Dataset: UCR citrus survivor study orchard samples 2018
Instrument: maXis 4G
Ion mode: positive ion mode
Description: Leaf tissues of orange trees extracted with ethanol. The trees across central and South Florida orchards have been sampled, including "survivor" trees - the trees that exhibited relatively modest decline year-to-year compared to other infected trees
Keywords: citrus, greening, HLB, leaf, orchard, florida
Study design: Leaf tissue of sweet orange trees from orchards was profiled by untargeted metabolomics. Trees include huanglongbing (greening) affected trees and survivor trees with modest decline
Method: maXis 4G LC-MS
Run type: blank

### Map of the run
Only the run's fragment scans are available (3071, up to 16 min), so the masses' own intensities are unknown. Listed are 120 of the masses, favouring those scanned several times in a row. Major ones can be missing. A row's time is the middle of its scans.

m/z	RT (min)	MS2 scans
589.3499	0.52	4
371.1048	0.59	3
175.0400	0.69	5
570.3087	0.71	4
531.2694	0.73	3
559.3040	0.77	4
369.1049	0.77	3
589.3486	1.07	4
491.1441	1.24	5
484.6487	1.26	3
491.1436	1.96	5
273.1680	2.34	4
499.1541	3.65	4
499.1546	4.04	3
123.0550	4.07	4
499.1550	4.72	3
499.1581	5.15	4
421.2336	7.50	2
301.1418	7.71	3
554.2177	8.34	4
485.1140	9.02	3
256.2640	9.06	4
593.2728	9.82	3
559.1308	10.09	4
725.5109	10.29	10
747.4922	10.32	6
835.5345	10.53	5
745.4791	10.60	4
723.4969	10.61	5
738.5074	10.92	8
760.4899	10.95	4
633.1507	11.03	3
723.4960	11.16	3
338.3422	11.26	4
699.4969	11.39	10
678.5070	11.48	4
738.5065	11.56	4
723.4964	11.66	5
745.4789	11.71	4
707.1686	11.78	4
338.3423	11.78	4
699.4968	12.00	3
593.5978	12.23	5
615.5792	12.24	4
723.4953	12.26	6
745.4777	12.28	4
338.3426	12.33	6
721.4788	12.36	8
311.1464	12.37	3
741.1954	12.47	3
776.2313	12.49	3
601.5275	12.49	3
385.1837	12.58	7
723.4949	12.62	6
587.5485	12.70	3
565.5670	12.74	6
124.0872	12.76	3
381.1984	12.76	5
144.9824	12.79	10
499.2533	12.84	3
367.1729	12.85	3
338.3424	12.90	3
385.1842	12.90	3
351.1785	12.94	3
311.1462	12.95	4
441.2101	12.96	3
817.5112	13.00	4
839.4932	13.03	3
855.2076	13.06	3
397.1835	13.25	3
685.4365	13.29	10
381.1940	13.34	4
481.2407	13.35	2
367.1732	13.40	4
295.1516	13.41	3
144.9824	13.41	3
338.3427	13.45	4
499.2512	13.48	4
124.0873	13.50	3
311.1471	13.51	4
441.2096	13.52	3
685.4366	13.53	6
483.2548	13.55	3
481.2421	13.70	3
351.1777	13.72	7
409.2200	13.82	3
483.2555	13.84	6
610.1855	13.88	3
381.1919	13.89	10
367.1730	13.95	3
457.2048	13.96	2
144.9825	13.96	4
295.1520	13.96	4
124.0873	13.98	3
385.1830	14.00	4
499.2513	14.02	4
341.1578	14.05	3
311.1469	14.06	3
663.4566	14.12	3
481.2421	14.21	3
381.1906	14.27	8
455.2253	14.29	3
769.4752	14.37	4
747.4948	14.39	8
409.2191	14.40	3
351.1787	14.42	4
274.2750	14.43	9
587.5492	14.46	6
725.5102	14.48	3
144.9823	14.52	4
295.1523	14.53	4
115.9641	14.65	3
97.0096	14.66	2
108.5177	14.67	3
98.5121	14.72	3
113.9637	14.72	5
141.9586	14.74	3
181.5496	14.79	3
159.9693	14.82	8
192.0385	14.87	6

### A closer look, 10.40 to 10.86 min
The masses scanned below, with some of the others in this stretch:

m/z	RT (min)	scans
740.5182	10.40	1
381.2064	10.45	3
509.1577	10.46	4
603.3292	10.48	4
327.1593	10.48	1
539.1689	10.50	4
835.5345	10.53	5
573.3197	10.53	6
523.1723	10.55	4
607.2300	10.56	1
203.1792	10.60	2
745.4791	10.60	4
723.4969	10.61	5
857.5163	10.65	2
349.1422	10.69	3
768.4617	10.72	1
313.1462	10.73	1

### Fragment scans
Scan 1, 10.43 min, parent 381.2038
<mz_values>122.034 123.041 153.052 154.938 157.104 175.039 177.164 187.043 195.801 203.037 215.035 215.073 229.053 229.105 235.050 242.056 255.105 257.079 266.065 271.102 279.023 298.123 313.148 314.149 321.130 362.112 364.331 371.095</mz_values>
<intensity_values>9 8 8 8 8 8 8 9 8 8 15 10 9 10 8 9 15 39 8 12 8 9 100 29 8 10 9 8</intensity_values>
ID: Ion formula probably C22H30NaO4+. Some main peaks are unassigned, so the spectrum may be mixed.

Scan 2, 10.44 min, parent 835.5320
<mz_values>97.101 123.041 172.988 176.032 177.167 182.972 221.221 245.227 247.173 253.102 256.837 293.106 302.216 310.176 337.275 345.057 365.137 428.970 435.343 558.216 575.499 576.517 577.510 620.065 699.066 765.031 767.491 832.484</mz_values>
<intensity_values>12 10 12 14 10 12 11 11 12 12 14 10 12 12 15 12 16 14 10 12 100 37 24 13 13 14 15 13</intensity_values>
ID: C43H80O13P+; most likely C43H79O13P as [M+H]+. No structure assigned. Likely class: Glycerophospholipids.
Peaks: 97.101: C7H13+; 245.227: C18H29+; 253.102: C20H13+; 310.176: C17H26O5+•; 337.275: C21H37O3+; 767.491: C42H72O10P+

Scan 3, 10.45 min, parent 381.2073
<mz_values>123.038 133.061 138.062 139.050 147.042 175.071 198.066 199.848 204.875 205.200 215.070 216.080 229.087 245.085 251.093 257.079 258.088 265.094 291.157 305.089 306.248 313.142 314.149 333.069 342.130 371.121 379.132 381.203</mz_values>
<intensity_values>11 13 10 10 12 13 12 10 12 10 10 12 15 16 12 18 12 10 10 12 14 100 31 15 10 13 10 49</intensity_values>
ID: Ion formula probably C24H29O4+. This scan alone may not settle the call.

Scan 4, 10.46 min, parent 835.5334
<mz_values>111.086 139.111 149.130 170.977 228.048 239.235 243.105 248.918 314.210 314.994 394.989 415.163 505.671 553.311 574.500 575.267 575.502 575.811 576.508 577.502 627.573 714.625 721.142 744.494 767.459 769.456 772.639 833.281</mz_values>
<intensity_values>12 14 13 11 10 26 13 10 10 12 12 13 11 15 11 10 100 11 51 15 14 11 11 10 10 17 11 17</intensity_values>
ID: C43H80O13P+; most likely C43H79O13P as [M+H]+. No structure assigned.

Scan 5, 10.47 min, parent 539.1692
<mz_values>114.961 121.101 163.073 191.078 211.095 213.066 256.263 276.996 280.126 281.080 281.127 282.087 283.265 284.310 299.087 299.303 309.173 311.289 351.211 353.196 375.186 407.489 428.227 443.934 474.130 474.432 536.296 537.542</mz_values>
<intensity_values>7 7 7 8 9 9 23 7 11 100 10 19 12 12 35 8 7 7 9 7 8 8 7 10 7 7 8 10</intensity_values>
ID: Ion formula probably C30H28NaO8+.
Peaks: 121.101: C9H13+; 163.073: C8H12NaO2+; 211.095: C9H16NaO4+; 276.996: C10H6NaO8+; 280.126: C22H16+•; 282.087: C15H15NaO4+•

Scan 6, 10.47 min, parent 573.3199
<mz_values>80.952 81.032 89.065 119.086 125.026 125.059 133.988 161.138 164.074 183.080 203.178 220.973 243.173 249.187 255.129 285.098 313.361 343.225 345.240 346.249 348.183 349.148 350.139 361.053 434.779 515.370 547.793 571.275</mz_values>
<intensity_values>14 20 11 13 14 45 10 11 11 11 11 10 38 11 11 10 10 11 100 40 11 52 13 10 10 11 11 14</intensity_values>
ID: By mass alone: 119.086 C9H11+. No confident formula. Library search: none.

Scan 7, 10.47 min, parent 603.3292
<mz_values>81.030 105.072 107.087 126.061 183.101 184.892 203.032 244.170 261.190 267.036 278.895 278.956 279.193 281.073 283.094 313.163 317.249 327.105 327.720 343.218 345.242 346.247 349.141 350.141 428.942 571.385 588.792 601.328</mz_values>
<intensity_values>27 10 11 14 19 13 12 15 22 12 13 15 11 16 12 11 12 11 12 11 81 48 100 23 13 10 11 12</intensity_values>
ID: Ranked ion formulas (unconfirmed): C33H51N2O4S2+, score 0.09. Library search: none.

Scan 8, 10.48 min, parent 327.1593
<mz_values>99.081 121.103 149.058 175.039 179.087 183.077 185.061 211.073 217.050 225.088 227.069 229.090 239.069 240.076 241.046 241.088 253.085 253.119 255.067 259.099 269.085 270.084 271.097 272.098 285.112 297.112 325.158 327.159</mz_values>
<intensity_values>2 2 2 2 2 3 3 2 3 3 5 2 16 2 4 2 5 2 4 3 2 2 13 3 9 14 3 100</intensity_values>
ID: Composition C20H23O4+; not identified further. This scan alone may not settle the call.

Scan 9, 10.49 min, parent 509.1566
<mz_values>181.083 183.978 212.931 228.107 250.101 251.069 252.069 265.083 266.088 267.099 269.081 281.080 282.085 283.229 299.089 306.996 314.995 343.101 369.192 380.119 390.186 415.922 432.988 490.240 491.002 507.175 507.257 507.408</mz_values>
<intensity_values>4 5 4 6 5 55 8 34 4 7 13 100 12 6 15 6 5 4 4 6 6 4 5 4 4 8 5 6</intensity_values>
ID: Reads as metal adduct ion.

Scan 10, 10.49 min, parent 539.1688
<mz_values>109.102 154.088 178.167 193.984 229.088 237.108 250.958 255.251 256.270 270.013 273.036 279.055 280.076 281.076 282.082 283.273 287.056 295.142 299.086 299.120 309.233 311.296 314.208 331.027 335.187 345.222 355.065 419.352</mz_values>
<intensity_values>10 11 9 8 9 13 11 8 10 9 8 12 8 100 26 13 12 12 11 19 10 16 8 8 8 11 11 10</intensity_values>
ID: Ion formula probably C30H28NaO8+. Some main peaks are unassigned, so the spectrum may be mixed.

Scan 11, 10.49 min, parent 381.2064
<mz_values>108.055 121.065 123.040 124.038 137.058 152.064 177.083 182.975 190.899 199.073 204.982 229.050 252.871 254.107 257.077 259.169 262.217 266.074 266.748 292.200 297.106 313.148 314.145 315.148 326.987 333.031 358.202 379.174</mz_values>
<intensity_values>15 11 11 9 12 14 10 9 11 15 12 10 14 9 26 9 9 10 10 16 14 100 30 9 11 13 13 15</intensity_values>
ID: Ion formula probably C24H29O4+. This scan alone may not settle the call. Some main peaks are unassigned, so the spectrum may be mixed.

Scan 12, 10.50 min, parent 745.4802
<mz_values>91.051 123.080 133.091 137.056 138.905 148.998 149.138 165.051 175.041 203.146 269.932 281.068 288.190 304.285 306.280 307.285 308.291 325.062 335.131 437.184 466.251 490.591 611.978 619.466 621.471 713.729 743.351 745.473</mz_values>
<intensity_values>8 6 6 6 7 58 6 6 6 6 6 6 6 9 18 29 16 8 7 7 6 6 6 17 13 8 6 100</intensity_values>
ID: No confident formula. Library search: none.

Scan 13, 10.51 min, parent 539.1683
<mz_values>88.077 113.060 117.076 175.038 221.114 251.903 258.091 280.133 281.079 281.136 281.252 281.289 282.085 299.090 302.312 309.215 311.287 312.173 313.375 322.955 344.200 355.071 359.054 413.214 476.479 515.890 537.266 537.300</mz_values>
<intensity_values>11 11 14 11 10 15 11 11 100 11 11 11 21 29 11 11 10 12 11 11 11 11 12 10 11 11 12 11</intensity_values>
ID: Ion formula probably C30H28NaO8+.

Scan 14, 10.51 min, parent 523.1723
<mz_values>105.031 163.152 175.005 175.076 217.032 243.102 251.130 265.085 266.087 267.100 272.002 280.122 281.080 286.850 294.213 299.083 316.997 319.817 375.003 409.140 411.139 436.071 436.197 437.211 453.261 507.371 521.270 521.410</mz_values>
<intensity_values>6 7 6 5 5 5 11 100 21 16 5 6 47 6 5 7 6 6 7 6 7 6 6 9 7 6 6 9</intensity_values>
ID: Ranked ion formulas (unconfirmed): C22H32N2NaO9S+, score 0.12. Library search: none.

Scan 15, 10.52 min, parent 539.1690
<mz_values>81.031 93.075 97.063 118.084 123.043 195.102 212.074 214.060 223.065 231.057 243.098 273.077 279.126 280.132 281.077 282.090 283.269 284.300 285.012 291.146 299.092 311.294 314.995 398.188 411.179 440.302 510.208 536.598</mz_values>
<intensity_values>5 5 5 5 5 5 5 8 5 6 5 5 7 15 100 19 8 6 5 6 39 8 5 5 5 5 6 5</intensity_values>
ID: Composition C30H28NaO8+; not identified further.

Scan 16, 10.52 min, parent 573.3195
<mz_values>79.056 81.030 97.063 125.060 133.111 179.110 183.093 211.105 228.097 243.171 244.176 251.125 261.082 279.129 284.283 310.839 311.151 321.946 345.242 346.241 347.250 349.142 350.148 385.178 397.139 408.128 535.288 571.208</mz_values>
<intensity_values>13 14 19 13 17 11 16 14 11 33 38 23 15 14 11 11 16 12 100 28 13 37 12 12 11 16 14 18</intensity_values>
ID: By mass alone: 125.060 C7H9O2+. No confident formula. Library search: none.

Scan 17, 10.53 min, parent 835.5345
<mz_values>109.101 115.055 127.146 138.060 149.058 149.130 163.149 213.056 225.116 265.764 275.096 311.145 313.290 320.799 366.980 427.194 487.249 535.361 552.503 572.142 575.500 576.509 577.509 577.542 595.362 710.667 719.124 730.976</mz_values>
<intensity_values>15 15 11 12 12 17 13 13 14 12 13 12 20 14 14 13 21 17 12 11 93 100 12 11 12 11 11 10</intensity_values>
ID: Ion formula probably C43H80O13P+. This scan alone may not settle the call.

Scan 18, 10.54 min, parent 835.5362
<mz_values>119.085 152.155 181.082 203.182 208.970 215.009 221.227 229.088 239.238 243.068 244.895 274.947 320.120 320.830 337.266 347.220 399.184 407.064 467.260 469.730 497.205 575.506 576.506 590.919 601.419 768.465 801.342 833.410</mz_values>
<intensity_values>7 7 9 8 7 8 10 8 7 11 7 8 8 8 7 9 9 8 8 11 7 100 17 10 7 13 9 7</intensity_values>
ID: C43H80O13P+; most likely C43H79O13P as [M+H]+. No structure assigned. This scan alone may not settle the call.
Peaks: 221.227: C16H29+; 239.238: C16H31O+; 575.506: C37H67O4+

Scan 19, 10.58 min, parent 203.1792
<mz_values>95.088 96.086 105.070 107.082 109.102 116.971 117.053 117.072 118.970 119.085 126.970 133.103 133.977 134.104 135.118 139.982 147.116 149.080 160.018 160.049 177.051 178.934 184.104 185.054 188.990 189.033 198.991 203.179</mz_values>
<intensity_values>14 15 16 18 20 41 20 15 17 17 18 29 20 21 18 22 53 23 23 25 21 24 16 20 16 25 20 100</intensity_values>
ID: Ion formula probably C15H23+. Some main peaks are unassigned, so the spectrum may be mixed.

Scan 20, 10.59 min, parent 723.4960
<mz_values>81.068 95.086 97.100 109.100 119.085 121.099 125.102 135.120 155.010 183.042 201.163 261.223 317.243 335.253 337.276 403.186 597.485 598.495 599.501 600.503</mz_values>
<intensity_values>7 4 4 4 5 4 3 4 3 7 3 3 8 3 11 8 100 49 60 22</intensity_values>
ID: C41H72O8P+; most likely C41H71O8P as [M+H]+. No structure assigned. Likely class: Glycerophospholipids.
Peaks: 95.086: C7H11+; 119.085: C9H11+; 183.042: C5H12O5P+; 403.186: C19H32O7P+; 598.495: C39H66O4+•; 599.501: C39H67O4+

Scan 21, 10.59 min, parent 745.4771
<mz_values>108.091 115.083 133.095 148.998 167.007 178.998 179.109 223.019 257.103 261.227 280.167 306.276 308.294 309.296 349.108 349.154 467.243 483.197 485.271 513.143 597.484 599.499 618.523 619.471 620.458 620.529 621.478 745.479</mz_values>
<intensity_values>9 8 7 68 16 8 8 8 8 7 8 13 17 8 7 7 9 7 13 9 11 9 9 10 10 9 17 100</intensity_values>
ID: Elutes with scan 20, and together they fit one molecule, C41H71O8P, as [M+H]+ there and [M+Na]+ here. So this ion is probably C41H71NaO8P+.
Peaks: 148.998: C2H7NaO4P+; 280.167: C16H24O4+•; 349.154: C17H27NaO4P+; 597.484: C37H66NaO4+; 745.479: C41H71NaO8P+ (precursor)

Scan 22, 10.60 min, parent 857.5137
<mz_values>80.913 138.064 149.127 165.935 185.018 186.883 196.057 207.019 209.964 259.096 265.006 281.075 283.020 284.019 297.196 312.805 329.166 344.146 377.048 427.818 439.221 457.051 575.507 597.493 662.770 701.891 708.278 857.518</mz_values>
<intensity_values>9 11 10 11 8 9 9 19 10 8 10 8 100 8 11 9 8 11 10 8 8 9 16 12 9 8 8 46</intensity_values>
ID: Probably PI 34:2, C43H79O13P, as [M+Na]+.
Peaks: 207.019: C8H9NaO3P+; 281.075: C8H19NaO7P+; 283.020: C6H13NaO9P+; 857.518: C43H79NaO13P+ (precursor)

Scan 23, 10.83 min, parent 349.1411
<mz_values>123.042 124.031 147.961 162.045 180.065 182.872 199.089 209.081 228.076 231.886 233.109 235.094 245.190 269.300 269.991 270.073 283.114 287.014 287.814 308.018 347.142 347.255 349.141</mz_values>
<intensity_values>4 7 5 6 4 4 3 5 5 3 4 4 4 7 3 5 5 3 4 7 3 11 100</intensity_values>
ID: Composition C20H22NaO4+; not identified further. This ion alone may not settle the call.

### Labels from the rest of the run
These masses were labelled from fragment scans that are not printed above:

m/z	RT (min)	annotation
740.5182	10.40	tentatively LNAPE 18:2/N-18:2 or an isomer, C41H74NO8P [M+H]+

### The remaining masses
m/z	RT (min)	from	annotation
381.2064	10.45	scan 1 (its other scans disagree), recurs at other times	tentatively C22H30NaO4+ (the spectrum may be mixed) (perhaps background, or a peak's tail)
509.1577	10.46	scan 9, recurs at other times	probably a metal adduct ion (perhaps background, or a peak's tail)
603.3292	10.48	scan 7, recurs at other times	unassigned (perhaps background, or a peak's tail)
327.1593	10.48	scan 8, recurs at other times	probably C20H23O4+ (perhaps background, or a peak's tail)
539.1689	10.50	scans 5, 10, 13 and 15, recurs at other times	tentatively C30H28NaO8+ (perhaps background, or a peak's tail)
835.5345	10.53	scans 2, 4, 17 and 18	probably C43H79O13P [M+H]+
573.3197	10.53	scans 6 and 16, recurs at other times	unassigned (perhaps background, or a peak's tail)
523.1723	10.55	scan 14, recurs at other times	unassigned (perhaps background, or a peak's tail)
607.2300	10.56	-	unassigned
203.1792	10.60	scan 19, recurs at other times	tentatively C15H23+ (the spectrum may be mixed) (perhaps background, or a peak's tail)
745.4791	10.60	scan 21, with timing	probably [M+Na]+ of the molecule that gives 723.4969 (C41H71O8P)
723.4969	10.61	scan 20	probably C41H71O8P [M+H]+
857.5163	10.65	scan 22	likely PI 34:2, C43H79O13P [M+Na]+
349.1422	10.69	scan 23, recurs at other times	probably C20H22NaO4+ (perhaps background, or a peak's tail)
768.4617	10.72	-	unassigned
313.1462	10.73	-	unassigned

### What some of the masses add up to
- At 10.61 min, 2 masses probably come from one molecule, C41H71O8P: 723.4969 [M+H]+ and 745.4791 [M+Na]+.